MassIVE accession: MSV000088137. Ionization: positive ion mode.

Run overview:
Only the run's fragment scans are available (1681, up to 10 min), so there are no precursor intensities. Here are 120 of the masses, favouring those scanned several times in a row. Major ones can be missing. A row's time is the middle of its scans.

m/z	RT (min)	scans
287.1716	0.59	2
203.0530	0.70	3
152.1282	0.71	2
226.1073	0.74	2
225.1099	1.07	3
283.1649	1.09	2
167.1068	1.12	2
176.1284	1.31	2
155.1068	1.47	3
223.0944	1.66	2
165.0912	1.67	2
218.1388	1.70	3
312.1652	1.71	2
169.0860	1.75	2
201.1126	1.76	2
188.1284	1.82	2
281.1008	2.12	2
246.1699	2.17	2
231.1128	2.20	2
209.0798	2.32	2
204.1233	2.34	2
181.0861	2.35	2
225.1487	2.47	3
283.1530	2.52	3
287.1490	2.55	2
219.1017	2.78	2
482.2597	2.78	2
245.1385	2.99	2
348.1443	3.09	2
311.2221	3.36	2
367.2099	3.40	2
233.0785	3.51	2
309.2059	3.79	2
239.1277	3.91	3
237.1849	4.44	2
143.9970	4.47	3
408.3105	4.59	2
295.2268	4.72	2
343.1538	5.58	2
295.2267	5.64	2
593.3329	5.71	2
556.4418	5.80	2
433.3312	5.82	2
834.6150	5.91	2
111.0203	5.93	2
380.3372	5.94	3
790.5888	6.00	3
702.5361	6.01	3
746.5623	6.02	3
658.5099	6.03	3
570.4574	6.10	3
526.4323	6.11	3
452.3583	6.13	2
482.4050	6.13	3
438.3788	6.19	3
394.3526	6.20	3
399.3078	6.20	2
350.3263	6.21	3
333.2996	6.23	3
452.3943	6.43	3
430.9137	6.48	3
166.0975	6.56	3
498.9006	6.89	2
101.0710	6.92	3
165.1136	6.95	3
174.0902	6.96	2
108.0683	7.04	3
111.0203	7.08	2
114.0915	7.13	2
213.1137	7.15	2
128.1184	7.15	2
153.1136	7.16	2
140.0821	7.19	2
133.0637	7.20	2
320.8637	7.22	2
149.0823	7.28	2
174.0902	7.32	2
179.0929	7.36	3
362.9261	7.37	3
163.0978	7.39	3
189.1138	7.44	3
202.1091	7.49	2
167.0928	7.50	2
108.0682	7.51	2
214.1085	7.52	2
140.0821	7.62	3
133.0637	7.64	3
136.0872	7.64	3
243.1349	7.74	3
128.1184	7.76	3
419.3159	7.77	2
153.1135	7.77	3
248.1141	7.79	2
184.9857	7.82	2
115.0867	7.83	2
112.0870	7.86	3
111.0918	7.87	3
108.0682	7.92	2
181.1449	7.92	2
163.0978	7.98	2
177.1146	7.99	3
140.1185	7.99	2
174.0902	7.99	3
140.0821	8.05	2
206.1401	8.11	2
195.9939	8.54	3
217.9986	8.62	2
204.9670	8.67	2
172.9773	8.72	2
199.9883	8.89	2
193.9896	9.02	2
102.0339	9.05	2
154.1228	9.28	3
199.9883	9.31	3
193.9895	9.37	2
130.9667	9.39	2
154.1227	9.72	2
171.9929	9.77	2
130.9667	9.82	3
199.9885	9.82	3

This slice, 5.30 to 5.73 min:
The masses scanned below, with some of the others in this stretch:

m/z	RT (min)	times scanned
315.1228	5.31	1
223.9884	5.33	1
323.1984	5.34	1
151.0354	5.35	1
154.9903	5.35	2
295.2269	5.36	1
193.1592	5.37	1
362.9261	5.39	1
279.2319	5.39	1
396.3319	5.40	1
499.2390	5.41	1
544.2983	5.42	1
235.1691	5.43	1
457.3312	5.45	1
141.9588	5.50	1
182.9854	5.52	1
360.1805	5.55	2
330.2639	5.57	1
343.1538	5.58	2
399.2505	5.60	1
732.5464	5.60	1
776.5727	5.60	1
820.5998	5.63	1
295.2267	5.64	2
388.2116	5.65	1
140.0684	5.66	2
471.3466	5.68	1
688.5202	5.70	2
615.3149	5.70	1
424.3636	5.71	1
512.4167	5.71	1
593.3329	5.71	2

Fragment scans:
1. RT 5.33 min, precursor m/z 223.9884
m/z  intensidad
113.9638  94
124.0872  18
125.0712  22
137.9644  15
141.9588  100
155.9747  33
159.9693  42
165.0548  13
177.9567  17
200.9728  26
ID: Likely inorganic or metal-containing ion. Estimated probability 0.80.

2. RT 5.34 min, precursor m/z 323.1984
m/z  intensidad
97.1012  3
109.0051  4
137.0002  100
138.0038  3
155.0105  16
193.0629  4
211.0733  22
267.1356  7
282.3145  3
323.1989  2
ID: [M+H]+ of C15H31O5P, probably butyl 3-dibutoxyphosphorylpropanoate, CCCCOC(=O)CCP(=O)(OCCCC)OCCCC. Estimated probability 0.72. Likely class: Organic phosphonic acids and derivatives.
Peaks:
- 109.0051 = C2H6O3P+
- 137.0002 = C3H6O4P+
- 155.0105 = C3H8O5P+
- 211.0733 = C7H16O5P+
- 267.1356 = C11H24O5P+ (loss of C4H8)
- 323.1989 = C15H32O5P+ (precursor)
Chance of each structure for C15H31O5P [M+H]+:
- 72% butyl 3-dibutoxyphosphorylpropanoate, CCCCOC(=O)CCP(=O)(OCCCC)OCCCC
- 28% not listed

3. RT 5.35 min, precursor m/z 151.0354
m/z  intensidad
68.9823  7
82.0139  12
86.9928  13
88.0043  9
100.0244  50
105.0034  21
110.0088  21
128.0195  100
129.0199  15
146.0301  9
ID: Reads as magnesium adduct ion (MgC5H7N2O2+). Estimated probability 0.79.

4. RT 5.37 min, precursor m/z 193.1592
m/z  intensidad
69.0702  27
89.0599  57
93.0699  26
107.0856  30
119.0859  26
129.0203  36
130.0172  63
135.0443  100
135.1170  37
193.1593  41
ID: Tentative composition C13H21O+. Some main peaks are unassigned, so the spectrum may be mixed.

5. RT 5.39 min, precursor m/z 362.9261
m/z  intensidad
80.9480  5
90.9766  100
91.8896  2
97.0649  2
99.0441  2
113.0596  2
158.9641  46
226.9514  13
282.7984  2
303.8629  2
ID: Likely salt cluster ion. Estimated probability 0.80.

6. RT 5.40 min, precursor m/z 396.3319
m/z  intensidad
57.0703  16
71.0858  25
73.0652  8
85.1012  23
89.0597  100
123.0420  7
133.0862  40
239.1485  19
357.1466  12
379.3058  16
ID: [M+NH4]+ of C20H42O6; a weak lead is 2-[2-[2-[2-(2-decoxyethoxy)ethoxy]ethoxy]ethoxy]ethanol, CCCCCCCCCCOCCOCCOCCOCCOCCO or something close to it. Estimated probability 0.51. Likely class: Organooxygen compounds.
Peaks:
- 57.0703 = C4H9+
- 71.0858 = C5H11+
- 73.0652 = C4H9O+
- 85.1012 = C6H13+
- 89.0597 = C4H9O2+
- 133.0862 = C6H13O3+
- 239.1485 = C10H23O6+
- 379.3058 = C20H43O6+ (loss of NH3)

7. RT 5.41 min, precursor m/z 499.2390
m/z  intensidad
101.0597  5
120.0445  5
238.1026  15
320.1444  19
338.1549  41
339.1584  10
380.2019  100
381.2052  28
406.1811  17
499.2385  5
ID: [M+H]+ of C31H31FN2O3, probably CC(C)c1c(C(=O)Nc2ccccc2)c(-c2ccccc2)c(-c2ccc(F)cc2)n1CCCCC(=O)O. Estimated probability 0.74. Likely class: Pyrroles.
Peaks:
- 101.0597 = C5H9O2+
- 120.0445 = C7H6NO+
- 238.1026 = C16H13FN+
- 499.2385 = C31H32FN2O3+ (precursor)
Chance of each structure for C31H31FN2O3 [M+H]+:
- 74% CC(C)c1c(C(=O)Nc2ccccc2)c(-c2ccccc2)c(-c2ccc(F)cc2)n1CCCCC(=O)O
- 26% not listed

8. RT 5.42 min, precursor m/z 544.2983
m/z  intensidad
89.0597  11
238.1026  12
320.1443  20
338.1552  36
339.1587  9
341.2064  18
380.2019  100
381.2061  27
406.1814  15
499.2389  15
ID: Tentative composition C24H42N5O9+. The call may need more than this one scan. Estimated probability 0.55.
Peaks:
- 89.0597 = C4H9O2+
- 238.1026 = C7H16N3O6+
- 338.1552 = C12H24N3O8+
- 380.2019 = C15H30N3O8+
- 406.1814 = C16H28N3O9+
- 499.2389 = C22H35N4O9+ (loss of C2H7N)

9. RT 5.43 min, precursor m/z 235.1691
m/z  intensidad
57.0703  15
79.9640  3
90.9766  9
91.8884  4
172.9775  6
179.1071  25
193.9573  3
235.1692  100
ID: [M+H]+ of C15H22O2, probably 3,5-Ditert-butyl-4-hydroxybenzaldehyde, CC(C)(C)c1cc(C=O)cc(C(C)(C)C)c1O. Estimated probability 0.83.
Peaks:
- 57.0703 = C4H9+
- 179.1071 = C11H15O2+ (loss of C4H8)
- 235.1692 = C15H23O2+ (precursor)
Chance of each structure for C15H22O2 [M+H]+:
- 83% 3,5-Ditert-butyl-4-hydroxybenzaldehyde, CC(C)(C)c1cc(C=O)cc(C(C)(C)C)c1O
- 8% 3,5-Di-tert-butylsalicylaldehyde, CC(C)(C)c1cc(C=O)c(O)c(C(C)(C)C)c1
- 9% not listed

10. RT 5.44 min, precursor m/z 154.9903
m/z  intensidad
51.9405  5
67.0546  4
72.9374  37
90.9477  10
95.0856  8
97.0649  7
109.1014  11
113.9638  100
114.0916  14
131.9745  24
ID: Reads as iron adduct ion (FeC4H7N2O+). Estimated probability 0.96.

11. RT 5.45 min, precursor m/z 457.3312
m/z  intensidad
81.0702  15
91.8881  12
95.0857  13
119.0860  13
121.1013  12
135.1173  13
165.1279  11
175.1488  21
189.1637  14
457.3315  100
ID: Likely formula C29H44O4 ([M+H]+, ion C29H45O4+). Estimated probability 0.75.
Peaks:
- 81.0702 = C6H9+
- 95.0857 = C7H11+
- 119.0860 = C9H11+
- 121.1013 = C9H13+
- 135.1173 = C10H15+
- 165.1279 = C11H17O+
- 175.1488 = C13H19+
- 189.1637 = C14H21+
- 457.3315 = C29H45O4+ (precursor)
Chance of each structure for C29H44O4 [M+H]+:
- 38% CC12CCC(C(=O)O)CC1C1=CC(=O)C3C4(C)CCC(O)C(C)(C)C4CCC3(C)C1(C)CC2
- 14% CC1(C(=O)O)CCC2(C)CCC3C(=CC(=O)C4C3(C)CCC3C(C)(C)C(O)CCC34C)C2C1
- 5% CC1C(O)CCC2(C)C1CCC1(C)C2C(=O)C=C2C3CC(C)(C(=O)O)CCC3(C)CCC21C
- 4% CC1(C(=O)O)CCC2(C)CCC3(C)C(=CC(=O)C4C3CCC3C(C)(C)C(O)CCC43C)C2C1
- 39% not listed

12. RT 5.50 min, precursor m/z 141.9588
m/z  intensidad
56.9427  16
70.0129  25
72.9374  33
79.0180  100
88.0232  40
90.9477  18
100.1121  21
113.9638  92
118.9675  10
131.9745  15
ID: Likely inorganic or metal-containing ion. Estimated probability 0.80.

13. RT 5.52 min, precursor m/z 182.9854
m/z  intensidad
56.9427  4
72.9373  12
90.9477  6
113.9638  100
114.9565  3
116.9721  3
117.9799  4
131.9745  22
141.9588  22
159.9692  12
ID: Likely inorganic or metal-containing ion. Estimated probability 0.80.

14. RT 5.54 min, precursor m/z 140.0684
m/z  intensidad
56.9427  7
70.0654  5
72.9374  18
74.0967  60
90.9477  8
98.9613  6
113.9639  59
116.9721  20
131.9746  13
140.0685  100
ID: Small ions: 70.0654 C4H8N+.

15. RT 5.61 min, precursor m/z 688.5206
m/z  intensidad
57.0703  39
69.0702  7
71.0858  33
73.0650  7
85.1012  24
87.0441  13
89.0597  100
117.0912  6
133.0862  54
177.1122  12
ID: [M+NH4]+ of C34H70O12; a weak lead is CCCCCCCCCCCCOCCOCCOCCOCCOCCOCCOCCOCCOCCOCCOCCO or something close to it. Estimated probability 0.57. Likely class: Organooxygen compounds.
Peaks:
- 57.0703 = C4H9+
- 69.0702 = C5H9+
- 71.0858 = C5H11+
- 73.0650 = C4H9O+
- 85.1012 = C6H13+
- 87.0441 = C4H7O2+
- 89.0597 = C4H9O2+
- 117.0912 = C6H13O2+
- 133.0862 = C6H13O3+
- 177.1122 = C8H17O4+

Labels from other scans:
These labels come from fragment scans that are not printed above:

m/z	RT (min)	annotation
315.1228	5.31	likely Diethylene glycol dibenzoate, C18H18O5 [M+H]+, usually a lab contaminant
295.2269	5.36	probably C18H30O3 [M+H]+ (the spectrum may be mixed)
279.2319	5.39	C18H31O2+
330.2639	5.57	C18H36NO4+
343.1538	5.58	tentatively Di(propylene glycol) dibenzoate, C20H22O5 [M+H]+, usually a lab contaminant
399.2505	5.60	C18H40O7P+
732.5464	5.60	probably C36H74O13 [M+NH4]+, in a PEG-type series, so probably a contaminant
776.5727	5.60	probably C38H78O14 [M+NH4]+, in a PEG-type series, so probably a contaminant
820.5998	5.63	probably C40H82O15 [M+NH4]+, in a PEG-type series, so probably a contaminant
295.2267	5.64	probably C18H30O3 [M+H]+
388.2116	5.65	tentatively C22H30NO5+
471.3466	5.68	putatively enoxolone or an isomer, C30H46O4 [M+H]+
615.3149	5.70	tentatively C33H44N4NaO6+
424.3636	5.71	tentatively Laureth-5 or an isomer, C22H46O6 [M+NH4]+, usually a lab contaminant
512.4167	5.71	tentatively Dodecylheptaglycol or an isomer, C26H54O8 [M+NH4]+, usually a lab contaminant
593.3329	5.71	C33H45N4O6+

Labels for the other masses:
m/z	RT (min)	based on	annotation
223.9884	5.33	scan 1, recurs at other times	probably an inorganic or metal-containing ion (perhaps background, or a peak's tail)
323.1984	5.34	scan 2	likely butyl 3-dibutoxyphosphorylpropanoate, C15H31O5P [M+H]+, usually a lab contaminant
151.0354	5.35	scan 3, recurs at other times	probably a magnesium adduct ion (perhaps background, or a peak's tail)
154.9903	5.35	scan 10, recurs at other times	probably an iron adduct ion (perhaps background, or a peak's tail)
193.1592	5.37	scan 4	tentatively C13H21O+ (the spectrum may be mixed)
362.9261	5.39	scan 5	probably a salt cluster ion
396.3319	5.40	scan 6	tentatively 2-[2-[2-[2-(2-decoxyethoxy)ethoxy]ethoxy]ethoxy]ethanol or an isomer, C20H42O6 [M+NH4]+, usually a lab contaminant
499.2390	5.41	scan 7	likely CC(C)c1c(C(=O)Nc2ccccc2)c(-c2ccccc2)c(-c2ccc(F)cc2)n1CCCCC(=O)O, C31H31FN2O3 [M+H]+
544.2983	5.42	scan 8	tentatively C24H42N5O9+
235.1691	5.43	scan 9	likely 3,5-Ditert-butyl-4-hydroxybenzaldehyde, C15H22O2 [M+H]+, usually a lab contaminant
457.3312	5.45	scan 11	probably C29H44O4 [M+H]+
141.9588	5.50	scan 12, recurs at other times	probably an inorganic or metal-containing ion (perhaps background, or a peak's tail)
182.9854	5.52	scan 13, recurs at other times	probably an inorganic or metal-containing ion (perhaps background, or a peak's tail)
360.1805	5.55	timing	probably [M+NH4]+ of the molecule that gives 343.1538 (tentatively Di(propylene glycol) dibenzoate), usually a lab contaminant
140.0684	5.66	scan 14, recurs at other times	unknown (perhaps background, or a peak's tail)
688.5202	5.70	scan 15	tentatively CCCCCCCCCCCCOCCOCCOCCOCCOCCOCCOCCOCCOCCOCCOCCO or an isomer, C34H70O12 [M+NH4]+, usually a lab contaminant

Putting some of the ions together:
- At 5.58 min, 2 masses probably come from one molecule, tentatively Di(propylene glycol) dibenzoate (C20H22O5), usually a lab contaminant: 343.1538 [M+H]+ and 360.1805 [M+NH4]+.